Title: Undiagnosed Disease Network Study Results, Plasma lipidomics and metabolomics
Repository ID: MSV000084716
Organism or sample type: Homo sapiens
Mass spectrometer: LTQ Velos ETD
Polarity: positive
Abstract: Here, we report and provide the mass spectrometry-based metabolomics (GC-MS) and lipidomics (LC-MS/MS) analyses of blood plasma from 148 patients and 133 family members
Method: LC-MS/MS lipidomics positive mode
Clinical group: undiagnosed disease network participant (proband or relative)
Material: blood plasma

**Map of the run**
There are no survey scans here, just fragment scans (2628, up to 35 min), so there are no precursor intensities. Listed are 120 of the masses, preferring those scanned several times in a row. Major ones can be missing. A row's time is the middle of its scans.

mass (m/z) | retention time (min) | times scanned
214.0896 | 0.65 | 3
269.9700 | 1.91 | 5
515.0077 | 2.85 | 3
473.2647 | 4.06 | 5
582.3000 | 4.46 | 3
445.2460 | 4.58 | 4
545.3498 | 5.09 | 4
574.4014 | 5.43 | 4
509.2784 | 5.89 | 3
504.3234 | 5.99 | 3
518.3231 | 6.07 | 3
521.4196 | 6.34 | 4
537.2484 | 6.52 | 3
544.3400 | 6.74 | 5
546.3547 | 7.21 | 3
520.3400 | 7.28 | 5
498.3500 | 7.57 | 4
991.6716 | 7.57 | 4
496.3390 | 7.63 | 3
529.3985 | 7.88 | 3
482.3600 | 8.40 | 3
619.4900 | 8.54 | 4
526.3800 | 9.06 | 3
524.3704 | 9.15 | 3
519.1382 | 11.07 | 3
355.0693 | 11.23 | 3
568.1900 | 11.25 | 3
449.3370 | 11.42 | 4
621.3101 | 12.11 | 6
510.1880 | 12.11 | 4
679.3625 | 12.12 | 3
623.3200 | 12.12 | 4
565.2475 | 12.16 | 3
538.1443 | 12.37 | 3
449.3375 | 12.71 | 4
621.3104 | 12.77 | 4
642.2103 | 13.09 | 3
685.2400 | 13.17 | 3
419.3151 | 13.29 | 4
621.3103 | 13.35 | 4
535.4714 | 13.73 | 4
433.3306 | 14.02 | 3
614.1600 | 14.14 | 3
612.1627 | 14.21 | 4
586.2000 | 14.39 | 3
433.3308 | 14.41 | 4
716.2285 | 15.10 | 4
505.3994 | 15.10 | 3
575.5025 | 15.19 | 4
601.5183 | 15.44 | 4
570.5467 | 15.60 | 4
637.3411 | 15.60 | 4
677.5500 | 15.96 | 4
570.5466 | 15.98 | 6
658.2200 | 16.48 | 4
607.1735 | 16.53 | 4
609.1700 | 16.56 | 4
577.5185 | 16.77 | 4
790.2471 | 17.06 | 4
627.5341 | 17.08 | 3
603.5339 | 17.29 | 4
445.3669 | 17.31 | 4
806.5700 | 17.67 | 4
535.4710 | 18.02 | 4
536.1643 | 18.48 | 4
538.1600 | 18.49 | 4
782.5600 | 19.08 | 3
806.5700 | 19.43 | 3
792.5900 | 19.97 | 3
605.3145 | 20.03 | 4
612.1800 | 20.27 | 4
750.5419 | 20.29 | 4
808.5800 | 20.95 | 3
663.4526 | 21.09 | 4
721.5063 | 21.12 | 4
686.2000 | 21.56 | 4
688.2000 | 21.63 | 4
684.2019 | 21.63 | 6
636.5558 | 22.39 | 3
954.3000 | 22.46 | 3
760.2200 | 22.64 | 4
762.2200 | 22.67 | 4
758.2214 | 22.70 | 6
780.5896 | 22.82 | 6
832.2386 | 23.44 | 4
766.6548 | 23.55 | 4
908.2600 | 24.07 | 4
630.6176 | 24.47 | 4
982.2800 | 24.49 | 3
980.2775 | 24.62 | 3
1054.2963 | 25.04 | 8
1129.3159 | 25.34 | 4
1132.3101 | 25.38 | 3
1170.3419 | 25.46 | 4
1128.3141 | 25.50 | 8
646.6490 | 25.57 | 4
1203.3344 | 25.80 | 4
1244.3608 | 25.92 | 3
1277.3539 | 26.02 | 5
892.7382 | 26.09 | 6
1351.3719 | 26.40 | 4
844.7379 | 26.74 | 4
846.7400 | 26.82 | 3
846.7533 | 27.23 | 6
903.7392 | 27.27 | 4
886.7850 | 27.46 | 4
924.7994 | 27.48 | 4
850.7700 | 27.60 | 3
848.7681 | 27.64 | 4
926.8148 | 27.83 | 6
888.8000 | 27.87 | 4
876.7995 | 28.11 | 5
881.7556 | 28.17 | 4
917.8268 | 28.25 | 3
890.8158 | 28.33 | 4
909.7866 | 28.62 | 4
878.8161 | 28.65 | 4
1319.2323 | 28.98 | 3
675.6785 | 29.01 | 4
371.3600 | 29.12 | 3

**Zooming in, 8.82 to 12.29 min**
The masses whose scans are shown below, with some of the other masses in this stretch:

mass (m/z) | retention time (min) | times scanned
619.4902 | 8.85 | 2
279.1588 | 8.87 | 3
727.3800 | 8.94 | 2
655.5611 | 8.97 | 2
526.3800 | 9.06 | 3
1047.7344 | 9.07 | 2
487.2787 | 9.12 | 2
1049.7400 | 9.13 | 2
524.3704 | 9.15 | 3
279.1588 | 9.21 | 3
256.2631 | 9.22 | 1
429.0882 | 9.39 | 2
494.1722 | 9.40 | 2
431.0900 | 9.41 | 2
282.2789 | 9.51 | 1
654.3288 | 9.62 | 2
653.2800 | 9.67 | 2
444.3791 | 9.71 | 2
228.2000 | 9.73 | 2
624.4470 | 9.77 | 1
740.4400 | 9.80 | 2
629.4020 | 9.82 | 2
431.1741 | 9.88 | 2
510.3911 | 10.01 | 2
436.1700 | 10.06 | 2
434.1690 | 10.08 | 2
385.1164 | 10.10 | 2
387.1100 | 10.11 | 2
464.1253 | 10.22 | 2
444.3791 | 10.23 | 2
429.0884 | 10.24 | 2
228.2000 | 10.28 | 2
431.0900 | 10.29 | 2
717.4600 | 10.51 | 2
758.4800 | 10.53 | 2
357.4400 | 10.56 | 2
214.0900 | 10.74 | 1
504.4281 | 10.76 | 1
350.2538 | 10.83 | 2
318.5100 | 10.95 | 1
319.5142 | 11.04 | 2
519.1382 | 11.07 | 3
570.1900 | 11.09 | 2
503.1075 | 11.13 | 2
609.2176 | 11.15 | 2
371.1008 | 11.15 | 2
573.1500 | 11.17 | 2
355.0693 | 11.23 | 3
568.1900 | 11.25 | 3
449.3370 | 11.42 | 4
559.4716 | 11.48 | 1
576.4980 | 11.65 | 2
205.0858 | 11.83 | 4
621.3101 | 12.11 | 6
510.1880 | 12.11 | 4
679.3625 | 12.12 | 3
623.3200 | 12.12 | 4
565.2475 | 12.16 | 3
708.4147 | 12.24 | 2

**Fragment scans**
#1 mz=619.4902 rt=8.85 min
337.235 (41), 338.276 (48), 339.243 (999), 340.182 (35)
Tentative composition C36H68NaO6+. This scan alone may not settle the call. Much of the strong signal is not assigned to this ion.

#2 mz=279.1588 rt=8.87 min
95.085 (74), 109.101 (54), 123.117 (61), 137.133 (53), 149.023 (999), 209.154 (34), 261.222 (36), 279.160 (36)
Tentative: Dibutyl phthalate (C16H22O4, [M+H]+), CCCCOC(=O)c1ccccc1C(=O)OCCCC, or a close isomer.
Assigned peaks: m/z 279.160 C16H23O4+ (precursor); m/z 149.023 C8H5O3+; m/z 137.133 C10H17+; m/z 123.117 C9H15+; m/z 109.101 C8H13+; m/z 95.085 C7H11+

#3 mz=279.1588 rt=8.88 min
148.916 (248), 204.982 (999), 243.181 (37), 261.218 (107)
The ion is C16H23O4+. This scan alone may not settle the call. Much of the strong signal is not assigned to this ion.

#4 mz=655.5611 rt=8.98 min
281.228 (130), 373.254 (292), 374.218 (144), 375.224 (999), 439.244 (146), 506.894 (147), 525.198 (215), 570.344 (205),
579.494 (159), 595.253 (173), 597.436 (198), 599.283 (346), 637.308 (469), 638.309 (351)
Tentative composition C38H75N2O6+. This scan alone may not settle the call.

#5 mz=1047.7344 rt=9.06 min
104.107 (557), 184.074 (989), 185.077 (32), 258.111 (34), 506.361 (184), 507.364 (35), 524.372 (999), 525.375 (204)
The ion is C52H109N2O14P2+.
Assigned peaks: m/z 506.361 C26H53NO6P+; m/z 184.074 C5H15NO4P+; m/z 104.107 C5H14NO+

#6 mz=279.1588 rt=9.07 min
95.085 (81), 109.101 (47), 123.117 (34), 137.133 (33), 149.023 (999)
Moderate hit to Dibutyl phthalate, CCCCOC(=O)c1ccccc1C(=O)OCCCC; C16H22O4 as [M+H]+. The formula is firmer than the structure.
Assigned peaks: m/z 149.023 C8H5O3+; m/z 137.133 C10H17+; m/z 123.117 C9H15+; m/z 109.101 C8H13+; m/z 95.085 C7H11+

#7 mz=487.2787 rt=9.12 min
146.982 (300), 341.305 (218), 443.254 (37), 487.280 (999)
Likely formula C23H45O7P ([M+Na]+, ion C23H45NaO7P+).
Assigned peaks: m/z 487.280 C23H45NaO7P+ (precursor); m/z 443.254 C21H41NaO6P+; m/z 341.305 C21H41O3+; m/z 146.982 C2H5NaO4P+
Possible structures for C23H45O7P [M+Na]+ (probability): CCCCCCCCCCCCCCCCCC(=O)OCC(O)COP1(=O)OCCO1 (in silico) (0.19); not listed (0.81)

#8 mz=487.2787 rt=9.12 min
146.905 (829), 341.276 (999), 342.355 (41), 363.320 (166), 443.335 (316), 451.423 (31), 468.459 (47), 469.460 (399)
Tentative composition C23H45NaO7P+. This scan alone may not settle the call. Much of the strong signal is not assigned to this ion.

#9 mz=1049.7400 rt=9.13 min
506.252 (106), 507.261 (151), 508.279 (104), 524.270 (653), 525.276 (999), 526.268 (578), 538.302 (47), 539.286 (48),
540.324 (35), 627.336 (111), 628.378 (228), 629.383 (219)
Tentative composition C52H109N2O14P2+. What was isolated is the M+2 isotope of that ion.

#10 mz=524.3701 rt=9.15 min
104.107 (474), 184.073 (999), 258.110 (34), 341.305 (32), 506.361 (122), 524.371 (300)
Fragments are those of a lysophosphatidylcholine. Mass fits LPC 18:0, C26H54NO7P, as [M+H]+. The spectrum gives chain length, not branching or attachment site.
Assigned peaks: m/z 524.371 C26H55NO7P+ (precursor); m/z 506.361 C26H53NO6P+; m/z 184.073 C5H15NO4P+; m/z 104.107 C5H14NO+

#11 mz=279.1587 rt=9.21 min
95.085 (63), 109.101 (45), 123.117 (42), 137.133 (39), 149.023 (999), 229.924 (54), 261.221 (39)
Formula C16H22O4, ion [M+H]+. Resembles Dibutyl phthalate (CCCCOC(=O)c1ccccc1C(=O)OCCCC) but not peak for peak; possibly an isomer.
Assigned peaks: m/z 149.023 C8H5O3+; m/z 137.133 C10H17+; m/z 123.117 C9H15+; m/z 109.101 C8H13+; m/z 95.085 C7H11+

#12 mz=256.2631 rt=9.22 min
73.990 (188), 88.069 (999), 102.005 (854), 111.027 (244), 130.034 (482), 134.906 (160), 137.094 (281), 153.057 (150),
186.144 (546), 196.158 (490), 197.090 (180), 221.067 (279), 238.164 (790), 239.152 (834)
Tentative composition C16H34NO+. Much of the strong signal is not assigned to this ion.

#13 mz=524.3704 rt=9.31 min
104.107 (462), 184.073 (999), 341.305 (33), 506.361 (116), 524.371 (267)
lysophosphatidylcholine; LPC 18:0; C26H54NO7P; [M+H]+. The spectrum gives chain length, not branching or attachment site.
Assigned peaks: m/z 524.371 C26H55NO7P+ (precursor); m/z 506.361 C26H53NO6P+; m/z 184.073 C5H15NO4P+; m/z 104.107 C5H14NO+

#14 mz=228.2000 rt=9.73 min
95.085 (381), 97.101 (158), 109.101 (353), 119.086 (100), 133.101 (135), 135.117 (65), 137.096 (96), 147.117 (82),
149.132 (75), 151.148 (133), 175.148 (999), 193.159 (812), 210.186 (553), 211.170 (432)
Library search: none. No formula scored well.

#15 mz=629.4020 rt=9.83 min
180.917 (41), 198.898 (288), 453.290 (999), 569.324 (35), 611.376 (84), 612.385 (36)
The ion is C35H58NaO8+. This scan alone may not settle the call. Much of the strong signal is not assigned to this ion.

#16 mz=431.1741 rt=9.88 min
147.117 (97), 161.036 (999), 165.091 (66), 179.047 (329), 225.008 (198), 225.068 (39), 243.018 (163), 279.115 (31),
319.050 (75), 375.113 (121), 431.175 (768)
Tentative composition C20H33O6P2+.
Assigned peaks: m/z 431.175 C20H33O6P2+ (precursor); m/z 375.113 C16H25O6P2+; m/z 319.050 C12H17O6P2+; m/z 243.018 C6H13O6P2+; m/z 225.008 C6H11O5P2+; m/z 165.091 C10H13O2+; m/z 161.036 C6H10O3P+; m/z 147.117 C11H15+
Possible structures for C20H32O6P2 [M+H]+ (probability): COP1OCC2(CO1)COP(Oc1ccc(C(C)(C)C)cc1C(C)(C)C)OC2 (in silico) (0.18); not listed (0.82)

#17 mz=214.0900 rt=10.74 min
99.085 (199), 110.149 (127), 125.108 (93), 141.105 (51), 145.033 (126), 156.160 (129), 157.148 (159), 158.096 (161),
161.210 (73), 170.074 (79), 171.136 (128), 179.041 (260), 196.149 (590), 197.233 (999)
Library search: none. No formula scored well.

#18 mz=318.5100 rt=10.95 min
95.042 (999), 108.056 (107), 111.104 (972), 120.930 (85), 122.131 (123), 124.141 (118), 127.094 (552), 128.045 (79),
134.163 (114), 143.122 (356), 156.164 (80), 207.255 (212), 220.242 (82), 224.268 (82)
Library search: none. No formula scored well. Low-mass fragments fit 108.056 C5H6N3+.

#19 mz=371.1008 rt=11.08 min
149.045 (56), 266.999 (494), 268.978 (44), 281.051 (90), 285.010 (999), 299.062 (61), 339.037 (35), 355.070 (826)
Likely siloxane background ion. This scan alone may not settle the call.

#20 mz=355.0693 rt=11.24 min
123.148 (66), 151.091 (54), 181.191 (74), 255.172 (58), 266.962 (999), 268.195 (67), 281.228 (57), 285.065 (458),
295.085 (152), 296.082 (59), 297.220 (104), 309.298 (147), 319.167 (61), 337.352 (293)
Likely siloxane background ion. This scan alone may not settle the call.

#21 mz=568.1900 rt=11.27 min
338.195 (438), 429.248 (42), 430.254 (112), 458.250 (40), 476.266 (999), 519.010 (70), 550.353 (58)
Likely siloxane background ion. This scan alone may not settle the call.

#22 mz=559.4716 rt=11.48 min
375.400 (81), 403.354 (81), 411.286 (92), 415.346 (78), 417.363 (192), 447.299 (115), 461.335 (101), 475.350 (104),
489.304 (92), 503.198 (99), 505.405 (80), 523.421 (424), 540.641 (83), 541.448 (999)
Tentative composition C36H63O4+. This scan alone may not settle the call. Much of the strong signal is not assigned to this ion.

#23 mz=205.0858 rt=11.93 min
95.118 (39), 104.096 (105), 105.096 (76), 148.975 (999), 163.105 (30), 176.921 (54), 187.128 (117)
Tentative composition C12H13O3+. This scan alone may not settle the call. Much of the strong signal is not assigned to this ion.

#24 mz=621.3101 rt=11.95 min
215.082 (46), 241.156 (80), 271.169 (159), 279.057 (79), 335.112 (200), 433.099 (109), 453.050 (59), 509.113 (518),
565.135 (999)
The ion is C33H51O7P2+. This scan alone may not settle the call. Much of the strong signal is not assigned to this ion.

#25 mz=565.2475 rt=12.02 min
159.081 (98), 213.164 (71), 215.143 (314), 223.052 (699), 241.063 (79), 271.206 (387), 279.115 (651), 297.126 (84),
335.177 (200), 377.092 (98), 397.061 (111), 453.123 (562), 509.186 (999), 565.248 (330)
Tentative composition C29H43O7P2+.
Assigned peaks: m/z 565.248 C29H43O7P2+ (precursor); m/z 509.186 C25H35O7P2+; m/z 453.123 C21H27O7P2+; m/z 397.061 C17H19O7P2+; m/z 377.092 C15H23O7P2+; m/z 335.177 C19H28O3P+; m/z 297.126 C15H22O4P+; m/z 279.115 C15H20O3P+; m/z 271.206 C19H27O+; m/z 241.063 C11H14O4P+; m/z 223.052 C11H12O3P+; m/z 215.143 C15H19O+; m/z 213.164 C16H21+; m/z 159.081 C11H11O+

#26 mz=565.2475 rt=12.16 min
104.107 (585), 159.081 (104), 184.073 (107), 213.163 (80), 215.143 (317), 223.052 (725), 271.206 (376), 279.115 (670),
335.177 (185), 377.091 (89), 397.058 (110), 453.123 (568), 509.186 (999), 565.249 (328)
Tentative composition C29H43O7P2+.
Assigned peaks: m/z 565.249 C29H43O7P2+ (precursor); m/z 509.186 C25H35O7P2+; m/z 453.123 C21H27O7P2+; m/z 377.091 C15H23O7P2+; m/z 335.177 C19H28O3P+; m/z 279.115 C15H20O3P+; m/z 271.206 C19H27O+; m/z 223.052 C11H12O3P+; m/z 215.143 C15H19O+; m/z 213.163 C16H21+; m/z 159.081 C11H11O+

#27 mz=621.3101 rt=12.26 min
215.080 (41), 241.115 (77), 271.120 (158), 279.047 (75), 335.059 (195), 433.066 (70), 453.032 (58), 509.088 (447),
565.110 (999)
The ion is C33H51O7P2+. This scan alone may not settle the call. Much of the strong signal is not assigned to this ion.

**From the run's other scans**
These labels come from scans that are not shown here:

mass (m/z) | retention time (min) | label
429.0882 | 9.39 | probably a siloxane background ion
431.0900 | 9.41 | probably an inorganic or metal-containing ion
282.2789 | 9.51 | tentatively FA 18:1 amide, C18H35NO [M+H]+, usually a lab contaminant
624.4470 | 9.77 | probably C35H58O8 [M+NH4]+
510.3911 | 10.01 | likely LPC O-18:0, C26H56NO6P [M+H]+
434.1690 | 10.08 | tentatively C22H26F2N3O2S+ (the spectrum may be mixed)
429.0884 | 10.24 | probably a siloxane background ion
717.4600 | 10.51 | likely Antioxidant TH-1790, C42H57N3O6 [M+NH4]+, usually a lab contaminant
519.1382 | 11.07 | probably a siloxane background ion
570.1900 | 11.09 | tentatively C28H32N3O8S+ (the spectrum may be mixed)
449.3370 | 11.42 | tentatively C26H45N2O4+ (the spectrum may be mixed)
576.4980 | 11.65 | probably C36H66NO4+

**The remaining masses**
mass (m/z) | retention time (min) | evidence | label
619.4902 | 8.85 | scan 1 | tentatively C36H68NaO6+ (the spectrum may be mixed)
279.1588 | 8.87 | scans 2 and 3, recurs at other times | tentatively Dibutyl phthalate or an isomer, C16H22O4 [M+H]+, usually a lab contaminant (perhaps background, or a peak's tail)
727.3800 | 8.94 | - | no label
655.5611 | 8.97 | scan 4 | tentatively C38H75N2O6+
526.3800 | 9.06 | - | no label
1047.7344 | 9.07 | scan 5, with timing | probably [2M+H]+ of the molecule that gives 524.3704 (LPC 18:0)
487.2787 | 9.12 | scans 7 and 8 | probably C23H45O7P [M+Na]+
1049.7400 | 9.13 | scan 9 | perhaps an isotope peak of C52H109N2O14P2+
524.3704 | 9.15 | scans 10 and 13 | LPC 18:0, C26H54NO7P [M+H]+
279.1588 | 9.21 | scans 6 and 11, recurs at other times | tentatively Dibutyl phthalate or an isomer, C16H22O4 [M+H]+, usually a lab contaminant (perhaps background, or a peak's tail)
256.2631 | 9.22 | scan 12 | tentatively C16H34NO+ (the spectrum may be mixed)
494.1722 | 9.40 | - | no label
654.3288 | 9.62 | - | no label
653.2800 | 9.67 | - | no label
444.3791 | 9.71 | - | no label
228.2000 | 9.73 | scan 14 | no label
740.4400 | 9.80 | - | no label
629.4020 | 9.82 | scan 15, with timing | probably [M+Na]+ of the molecule that gives 624.4470 (C35H58O8)
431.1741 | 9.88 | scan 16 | tentatively C20H33O6P2+
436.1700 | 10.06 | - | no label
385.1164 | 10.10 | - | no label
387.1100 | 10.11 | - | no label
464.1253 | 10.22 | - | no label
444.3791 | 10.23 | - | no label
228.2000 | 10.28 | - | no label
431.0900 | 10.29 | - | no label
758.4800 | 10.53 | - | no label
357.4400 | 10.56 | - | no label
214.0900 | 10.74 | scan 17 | no label
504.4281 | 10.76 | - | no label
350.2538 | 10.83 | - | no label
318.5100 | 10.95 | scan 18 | no label
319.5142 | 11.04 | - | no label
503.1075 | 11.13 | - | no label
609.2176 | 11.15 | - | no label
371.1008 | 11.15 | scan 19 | probably a siloxane background ion
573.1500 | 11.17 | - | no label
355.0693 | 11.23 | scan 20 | probably a siloxane background ion
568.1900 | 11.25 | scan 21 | probably a siloxane background ion
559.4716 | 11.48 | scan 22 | tentatively C36H63O4+ (the spectrum may be mixed)
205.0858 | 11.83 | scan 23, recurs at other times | tentatively C12H13O3+ (the spectrum may be mixed) (perhaps background, or a peak's tail)
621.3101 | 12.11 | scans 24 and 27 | probably C33H51O7P2+ (the spectrum may be mixed)
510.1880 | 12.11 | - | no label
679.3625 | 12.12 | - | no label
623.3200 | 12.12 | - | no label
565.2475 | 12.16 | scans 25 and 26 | tentatively C29H43O7P2+
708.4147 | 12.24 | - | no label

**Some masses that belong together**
- At 9.15 min, 2 masses probably come from one molecule, LPC 18:0 (C26H54NO7P): 524.3704 [M+H]+ and 1047.7344 [2M+H]+.
- At 9.77 min, 2 masses probably come from one molecule, C35H58O8: 624.4470 [M+NH4]+ and 629.4020 [M+Na]+.